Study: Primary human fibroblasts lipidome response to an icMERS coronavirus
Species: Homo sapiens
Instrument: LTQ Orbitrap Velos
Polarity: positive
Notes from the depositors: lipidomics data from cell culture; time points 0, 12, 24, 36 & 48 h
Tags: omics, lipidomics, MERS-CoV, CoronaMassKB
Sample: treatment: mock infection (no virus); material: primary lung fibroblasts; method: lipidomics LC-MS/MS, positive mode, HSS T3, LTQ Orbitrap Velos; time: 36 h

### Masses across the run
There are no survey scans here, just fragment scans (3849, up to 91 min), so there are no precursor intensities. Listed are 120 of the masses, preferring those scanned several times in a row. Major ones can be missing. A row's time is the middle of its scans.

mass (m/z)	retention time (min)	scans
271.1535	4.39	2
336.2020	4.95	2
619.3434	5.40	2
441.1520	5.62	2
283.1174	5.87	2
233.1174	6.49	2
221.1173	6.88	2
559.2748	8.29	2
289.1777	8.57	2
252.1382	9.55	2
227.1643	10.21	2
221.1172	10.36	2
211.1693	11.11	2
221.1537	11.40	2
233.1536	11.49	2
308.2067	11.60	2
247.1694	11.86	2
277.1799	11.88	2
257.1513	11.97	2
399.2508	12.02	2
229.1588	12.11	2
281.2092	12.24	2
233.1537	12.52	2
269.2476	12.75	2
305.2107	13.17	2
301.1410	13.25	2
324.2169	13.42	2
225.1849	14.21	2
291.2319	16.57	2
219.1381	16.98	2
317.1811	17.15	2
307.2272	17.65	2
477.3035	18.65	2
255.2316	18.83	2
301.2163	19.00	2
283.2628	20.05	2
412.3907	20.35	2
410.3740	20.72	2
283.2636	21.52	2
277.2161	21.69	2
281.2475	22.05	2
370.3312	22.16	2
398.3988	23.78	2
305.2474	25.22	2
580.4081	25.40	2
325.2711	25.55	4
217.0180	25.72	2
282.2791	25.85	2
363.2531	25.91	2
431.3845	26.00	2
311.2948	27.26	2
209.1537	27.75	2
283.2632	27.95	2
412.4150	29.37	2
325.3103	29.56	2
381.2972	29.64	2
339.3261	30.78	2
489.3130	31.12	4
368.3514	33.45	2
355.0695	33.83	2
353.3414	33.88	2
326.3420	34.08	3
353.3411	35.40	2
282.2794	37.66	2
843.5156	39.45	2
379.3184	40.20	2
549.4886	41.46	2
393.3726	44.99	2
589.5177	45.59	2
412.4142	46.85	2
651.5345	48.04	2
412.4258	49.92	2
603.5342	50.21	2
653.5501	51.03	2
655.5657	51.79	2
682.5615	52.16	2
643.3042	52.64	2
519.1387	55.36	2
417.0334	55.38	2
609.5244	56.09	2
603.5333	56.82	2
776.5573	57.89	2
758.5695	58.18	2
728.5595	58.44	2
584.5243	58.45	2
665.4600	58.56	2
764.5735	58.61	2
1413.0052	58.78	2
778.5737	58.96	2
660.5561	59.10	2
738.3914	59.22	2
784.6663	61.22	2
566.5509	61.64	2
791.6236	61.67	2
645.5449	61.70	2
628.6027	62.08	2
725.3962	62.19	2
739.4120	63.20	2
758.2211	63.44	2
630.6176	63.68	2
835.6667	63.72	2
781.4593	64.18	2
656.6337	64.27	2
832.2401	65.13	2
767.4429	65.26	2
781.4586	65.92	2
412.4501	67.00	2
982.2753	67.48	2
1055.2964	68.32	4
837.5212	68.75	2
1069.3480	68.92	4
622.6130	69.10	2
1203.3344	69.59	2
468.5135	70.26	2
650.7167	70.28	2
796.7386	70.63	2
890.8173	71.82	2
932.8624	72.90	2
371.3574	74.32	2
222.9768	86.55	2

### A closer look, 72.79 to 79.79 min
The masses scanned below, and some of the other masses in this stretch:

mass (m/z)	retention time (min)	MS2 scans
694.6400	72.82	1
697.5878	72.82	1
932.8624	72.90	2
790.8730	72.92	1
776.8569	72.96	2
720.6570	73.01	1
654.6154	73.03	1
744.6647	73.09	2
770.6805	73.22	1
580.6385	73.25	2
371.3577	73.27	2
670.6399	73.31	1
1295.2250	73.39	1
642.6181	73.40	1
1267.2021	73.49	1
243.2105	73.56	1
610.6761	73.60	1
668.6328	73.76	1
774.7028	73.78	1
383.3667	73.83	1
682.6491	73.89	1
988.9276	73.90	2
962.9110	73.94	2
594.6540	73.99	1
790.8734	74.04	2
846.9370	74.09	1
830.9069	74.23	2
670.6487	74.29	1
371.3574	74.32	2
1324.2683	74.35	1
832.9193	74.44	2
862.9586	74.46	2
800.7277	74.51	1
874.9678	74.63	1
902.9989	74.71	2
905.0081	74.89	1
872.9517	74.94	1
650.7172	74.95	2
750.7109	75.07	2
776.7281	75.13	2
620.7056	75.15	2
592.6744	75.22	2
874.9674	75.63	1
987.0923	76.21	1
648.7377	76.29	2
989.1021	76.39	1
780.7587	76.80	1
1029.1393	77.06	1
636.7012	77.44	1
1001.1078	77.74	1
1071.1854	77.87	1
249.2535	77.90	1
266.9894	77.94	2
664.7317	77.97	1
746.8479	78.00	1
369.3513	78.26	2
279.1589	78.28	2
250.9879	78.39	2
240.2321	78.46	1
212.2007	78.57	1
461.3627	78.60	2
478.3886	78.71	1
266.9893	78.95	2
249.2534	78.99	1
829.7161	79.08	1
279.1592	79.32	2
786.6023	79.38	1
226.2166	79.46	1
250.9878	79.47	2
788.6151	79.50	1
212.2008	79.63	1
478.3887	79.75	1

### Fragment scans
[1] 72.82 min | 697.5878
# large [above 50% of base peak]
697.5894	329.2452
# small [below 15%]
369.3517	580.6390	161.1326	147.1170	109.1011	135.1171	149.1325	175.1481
Likely formula C47H78O2 ([M+Na]+, ion C47H78NaO2+). Confidence 0.95.
Peak assignments:
  329.2452: C20H34NaO2+
  369.3517: C27H45+
  697.5894: C47H78NaO2+ (precursor)

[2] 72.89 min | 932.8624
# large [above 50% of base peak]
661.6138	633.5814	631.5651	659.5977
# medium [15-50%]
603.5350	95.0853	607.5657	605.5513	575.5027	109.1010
Lipid: TG 56:2 (C59H110O6, [M+NH4]+).
Peak assignments:
  95.0853: C7H11+
  109.1010: C8H13+
  575.5027: C37H67O4+
  603.5350: C39H71O4+
  605.5513: C39H73O4+
  607.5657: C39H75O4+
  631.5651: C41H75O4+
  633.5814: C41H77O4+
  659.5977: C43H79O4+
  661.6138: C43H81O4+

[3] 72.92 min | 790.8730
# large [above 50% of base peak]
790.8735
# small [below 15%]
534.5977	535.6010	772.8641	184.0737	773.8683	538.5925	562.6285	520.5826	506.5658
Tentatively N,N-dioctadecyloctadecan-1-amine oxide, CCCCCCCCCCCCCCCCCC[N+]([O-])(CCCCCCCCCCCCCCCCCC)CCCCCCCCCCCCCCCCCC or a related isomer (C54H111NO, [M+H]+). Confidence 0.60.
Peak assignments:
  506.5658: C35H72N+
  520.5826: C36H74N+
  534.5977: C37H76N+
  538.5925: C36H76NO+
  562.6285: C39H80N+
  772.8641: C54H110N+ (loss of H2O)
  790.8735: C54H112NO+ (precursor)

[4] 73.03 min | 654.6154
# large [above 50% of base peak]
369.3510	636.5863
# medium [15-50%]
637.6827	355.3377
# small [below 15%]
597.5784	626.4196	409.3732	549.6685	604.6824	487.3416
cholesteryl ester; CE 17:1; C44H76O2; [M+NH4]+. Double-bond position and branching are not determined.
Peak assignments:
  369.3510: C27H45+
  636.5863: C44H76O2+•

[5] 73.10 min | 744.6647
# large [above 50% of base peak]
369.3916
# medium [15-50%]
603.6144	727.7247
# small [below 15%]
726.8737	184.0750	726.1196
Best ion formula, uncertain: C51H86NO2+. A better scan would help confirm this. Some main peaks are unassigned, so the spectrum may be mixed.

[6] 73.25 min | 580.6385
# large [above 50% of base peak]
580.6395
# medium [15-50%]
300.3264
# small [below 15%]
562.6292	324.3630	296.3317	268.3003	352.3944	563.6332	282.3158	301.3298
Likely formula C39H81NO ([M+H]+, ion C39H82NO+). Confidence 0.74.
Peak assignments:
  268.3003: C18H38N+
  296.3317: C20H42N+
  300.3264: C19H42NO+
  324.3630: C22H46N+
  352.3944: C24H50N+
  562.6292: C39H80N+ (loss of H2O)
  580.6395: C39H82NO+ (precursor)

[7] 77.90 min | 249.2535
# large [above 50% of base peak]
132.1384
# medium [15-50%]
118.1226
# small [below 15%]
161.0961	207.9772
Small ions: 132.1384 C7H18NO+, 118.1226 C6H16NO+. No confident formula. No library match.

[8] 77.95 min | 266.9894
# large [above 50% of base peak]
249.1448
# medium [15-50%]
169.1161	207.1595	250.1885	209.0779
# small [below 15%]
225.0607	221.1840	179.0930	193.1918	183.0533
Reads as inorganic or metal-containing ion. A better scan would help confirm this. Confidence 0.78.

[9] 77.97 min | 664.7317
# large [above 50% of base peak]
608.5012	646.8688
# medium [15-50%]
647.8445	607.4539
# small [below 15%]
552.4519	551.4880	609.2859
Reads as inorganic or metal-containing ion. A better scan would help confirm this. Confidence 0.78.

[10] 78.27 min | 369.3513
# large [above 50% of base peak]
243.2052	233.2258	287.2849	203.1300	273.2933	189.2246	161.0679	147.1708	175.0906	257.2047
The ion is C27H45+. A better scan would help confirm this. Some main peaks are unassigned, so the spectrum may be mixed.

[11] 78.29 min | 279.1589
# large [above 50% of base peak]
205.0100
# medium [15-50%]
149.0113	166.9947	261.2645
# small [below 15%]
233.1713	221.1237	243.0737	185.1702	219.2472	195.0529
The ion is C16H23O4+. A better scan would help confirm this. Some main peaks are unassigned, so the spectrum may be mixed.

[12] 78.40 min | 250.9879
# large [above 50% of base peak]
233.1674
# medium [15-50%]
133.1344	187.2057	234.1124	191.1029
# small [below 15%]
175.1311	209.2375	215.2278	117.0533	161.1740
Reads as inorganic or metal-containing ion. A better scan would help confirm this. Confidence 0.78.

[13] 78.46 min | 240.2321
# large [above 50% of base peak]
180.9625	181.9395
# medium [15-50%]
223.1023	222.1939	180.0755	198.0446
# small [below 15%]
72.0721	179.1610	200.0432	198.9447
Best ion formula, uncertain: C15H30NO+. Some main peaks are unassigned, so the spectrum may be mixed.

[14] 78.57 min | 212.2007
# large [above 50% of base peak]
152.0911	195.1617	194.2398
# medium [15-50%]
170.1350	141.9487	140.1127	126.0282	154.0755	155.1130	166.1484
Best ion formula, uncertain: C13H26NO+. Some main peaks are unassigned, so the spectrum may be mixed.

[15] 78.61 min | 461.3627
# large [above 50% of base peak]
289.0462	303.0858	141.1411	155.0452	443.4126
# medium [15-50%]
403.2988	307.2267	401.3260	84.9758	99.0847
The ion is C29H49O4+. A better scan would help confirm this. Some main peaks are unassigned, so the spectrum may be mixed.

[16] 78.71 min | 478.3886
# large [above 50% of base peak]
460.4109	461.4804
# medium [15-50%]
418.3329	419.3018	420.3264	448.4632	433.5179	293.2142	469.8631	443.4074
Best ion formula, uncertain: C29H52NO4+. Some main peaks are unassigned, so the spectrum may be mixed.

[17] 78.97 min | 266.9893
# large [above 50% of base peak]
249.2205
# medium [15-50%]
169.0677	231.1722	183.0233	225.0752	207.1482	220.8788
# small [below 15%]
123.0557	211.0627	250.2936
Reads as inorganic or metal-containing ion. A better scan would help confirm this. Confidence 0.78.

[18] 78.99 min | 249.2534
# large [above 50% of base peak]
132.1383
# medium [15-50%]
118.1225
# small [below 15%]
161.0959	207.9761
Small ions: 132.1383 C7H18NO+, 118.1225 C6H16NO+. No confident formula. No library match.

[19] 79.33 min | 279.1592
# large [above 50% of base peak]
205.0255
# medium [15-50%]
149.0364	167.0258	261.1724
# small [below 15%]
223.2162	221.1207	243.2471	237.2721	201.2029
The ion is C16H23O4+. A better scan would help confirm this. Some main peaks are unassigned, so the spectrum may be mixed.

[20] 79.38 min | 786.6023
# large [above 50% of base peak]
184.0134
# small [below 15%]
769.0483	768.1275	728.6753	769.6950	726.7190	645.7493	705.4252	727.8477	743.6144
Best ion formula, uncertain: C44H85NO8P+. A better scan would help confirm this. Confidence 0.71.

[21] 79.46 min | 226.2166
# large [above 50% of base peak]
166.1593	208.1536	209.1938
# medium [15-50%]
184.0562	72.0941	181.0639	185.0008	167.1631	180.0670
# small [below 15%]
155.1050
Best ion formula, uncertain: C14H28NO+. Some main peaks are unassigned, so the spectrum may be mixed.

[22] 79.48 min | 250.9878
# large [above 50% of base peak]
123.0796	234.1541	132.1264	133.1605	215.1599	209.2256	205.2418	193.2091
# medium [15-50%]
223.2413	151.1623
Reads as inorganic or metal-containing ion. A better scan would help confirm this. Confidence 0.78.

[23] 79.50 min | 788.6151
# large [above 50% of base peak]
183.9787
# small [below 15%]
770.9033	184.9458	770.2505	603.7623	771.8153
Tentatively the lipid PC 36:1 (C44H86NO8P, [M+H]+). Confidence 0.67.

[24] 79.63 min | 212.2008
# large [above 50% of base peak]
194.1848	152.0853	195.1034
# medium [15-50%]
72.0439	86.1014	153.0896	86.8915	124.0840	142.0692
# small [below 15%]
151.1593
Best ion formula, uncertain: C13H26NO+. Some main peaks are unassigned, so the spectrum may be mixed.

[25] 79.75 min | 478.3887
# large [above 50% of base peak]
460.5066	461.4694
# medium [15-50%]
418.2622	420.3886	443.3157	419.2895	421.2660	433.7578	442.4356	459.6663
Best ion formula, uncertain: C29H52NO4+. A better scan would help confirm this. Some main peaks are unassigned, so the spectrum may be mixed.

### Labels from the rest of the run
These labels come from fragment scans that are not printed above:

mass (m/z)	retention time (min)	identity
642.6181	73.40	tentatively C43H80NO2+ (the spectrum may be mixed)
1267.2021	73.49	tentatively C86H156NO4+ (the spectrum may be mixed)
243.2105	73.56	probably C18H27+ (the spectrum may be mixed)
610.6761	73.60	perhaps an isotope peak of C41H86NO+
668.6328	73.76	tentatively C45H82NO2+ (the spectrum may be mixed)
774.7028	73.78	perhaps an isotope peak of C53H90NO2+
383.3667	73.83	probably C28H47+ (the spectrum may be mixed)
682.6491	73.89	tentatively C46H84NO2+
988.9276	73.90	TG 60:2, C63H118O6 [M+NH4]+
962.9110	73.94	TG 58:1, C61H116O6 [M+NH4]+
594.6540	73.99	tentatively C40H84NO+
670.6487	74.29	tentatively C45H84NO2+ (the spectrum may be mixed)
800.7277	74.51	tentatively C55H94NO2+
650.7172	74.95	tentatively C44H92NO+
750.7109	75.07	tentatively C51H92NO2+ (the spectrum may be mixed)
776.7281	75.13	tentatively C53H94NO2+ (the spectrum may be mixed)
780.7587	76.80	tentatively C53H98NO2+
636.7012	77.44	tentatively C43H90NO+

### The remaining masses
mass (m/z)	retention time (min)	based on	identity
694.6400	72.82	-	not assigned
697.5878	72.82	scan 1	probably C47H78O2 [M+Na]+
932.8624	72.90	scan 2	TG 56:2, C59H110O6 [M+NH4]+
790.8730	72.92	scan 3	tentatively N,N-dioctadecyloctadecan-1-amine oxide or an isomer, C54H111NO [M+H]+, usually a lab contaminant
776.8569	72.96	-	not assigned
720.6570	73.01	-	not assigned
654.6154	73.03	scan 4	CE 17:1, C44H76O2 [M+NH4]+
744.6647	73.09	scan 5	tentatively C51H86NO2+ (the spectrum may be mixed)
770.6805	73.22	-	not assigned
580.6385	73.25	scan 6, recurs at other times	probably C39H81NO [M+H]+ (perhaps background, or a peak's tail)
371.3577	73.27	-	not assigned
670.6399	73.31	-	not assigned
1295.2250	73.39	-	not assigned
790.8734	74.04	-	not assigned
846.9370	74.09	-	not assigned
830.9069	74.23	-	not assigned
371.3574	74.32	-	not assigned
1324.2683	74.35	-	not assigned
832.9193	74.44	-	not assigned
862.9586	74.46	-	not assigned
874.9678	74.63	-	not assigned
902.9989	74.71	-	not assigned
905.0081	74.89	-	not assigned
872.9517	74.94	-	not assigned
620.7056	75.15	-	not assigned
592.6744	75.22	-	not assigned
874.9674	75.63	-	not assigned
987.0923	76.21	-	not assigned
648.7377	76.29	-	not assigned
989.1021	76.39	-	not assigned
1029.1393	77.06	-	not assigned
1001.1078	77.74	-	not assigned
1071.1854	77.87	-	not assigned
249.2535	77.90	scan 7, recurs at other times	not assigned (perhaps background, or a peak's tail)
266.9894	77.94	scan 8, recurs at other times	probably an inorganic or metal-containing ion (perhaps background, or a peak's tail)
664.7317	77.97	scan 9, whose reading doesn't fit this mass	not assigned
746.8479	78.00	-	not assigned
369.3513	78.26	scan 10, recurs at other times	probably C27H45+ (the spectrum may be mixed) (perhaps background, or a peak's tail)
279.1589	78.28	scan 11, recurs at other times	probably C16H23O4+ (the spectrum may be mixed) (perhaps background, or a peak's tail)
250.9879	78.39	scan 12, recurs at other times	probably an inorganic or metal-containing ion (perhaps background, or a peak's tail)
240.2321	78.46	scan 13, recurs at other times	tentatively C15H30NO+ (the spectrum may be mixed) (perhaps background, or a peak's tail)
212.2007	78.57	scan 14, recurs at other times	tentatively C13H26NO+ (the spectrum may be mixed) (perhaps background, or a peak's tail)
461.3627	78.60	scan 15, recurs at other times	probably C29H49O4+ (the spectrum may be mixed) (perhaps background, or a peak's tail)
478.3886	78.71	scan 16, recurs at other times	tentatively C29H52NO4+ (the spectrum may be mixed) (perhaps background, or a peak's tail)
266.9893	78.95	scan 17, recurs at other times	probably an inorganic or metal-containing ion (perhaps background, or a peak's tail)
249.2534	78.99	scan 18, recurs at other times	not assigned (perhaps background, or a peak's tail)
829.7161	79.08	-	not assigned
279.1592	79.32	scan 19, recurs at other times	probably C16H23O4+ (the spectrum may be mixed) (perhaps background, or a peak's tail)
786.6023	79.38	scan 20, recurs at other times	tentatively C44H85NO8P+ (perhaps background, or a peak's tail)
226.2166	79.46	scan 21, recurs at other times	tentatively C14H28NO+ (the spectrum may be mixed) (perhaps background, or a peak's tail)
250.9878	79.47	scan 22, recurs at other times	probably an inorganic or metal-containing ion (perhaps background, or a peak's tail)
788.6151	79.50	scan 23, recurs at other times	tentatively PC 36:1, C44H86NO8P [M+H]+ (perhaps background, or a peak's tail)
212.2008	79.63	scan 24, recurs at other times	tentatively C13H26NO+ (the spectrum may be mixed) (perhaps background, or a peak's tail)
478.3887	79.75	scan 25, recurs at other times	tentatively C29H52NO4+ (the spectrum may be mixed) (perhaps background, or a peak's tail)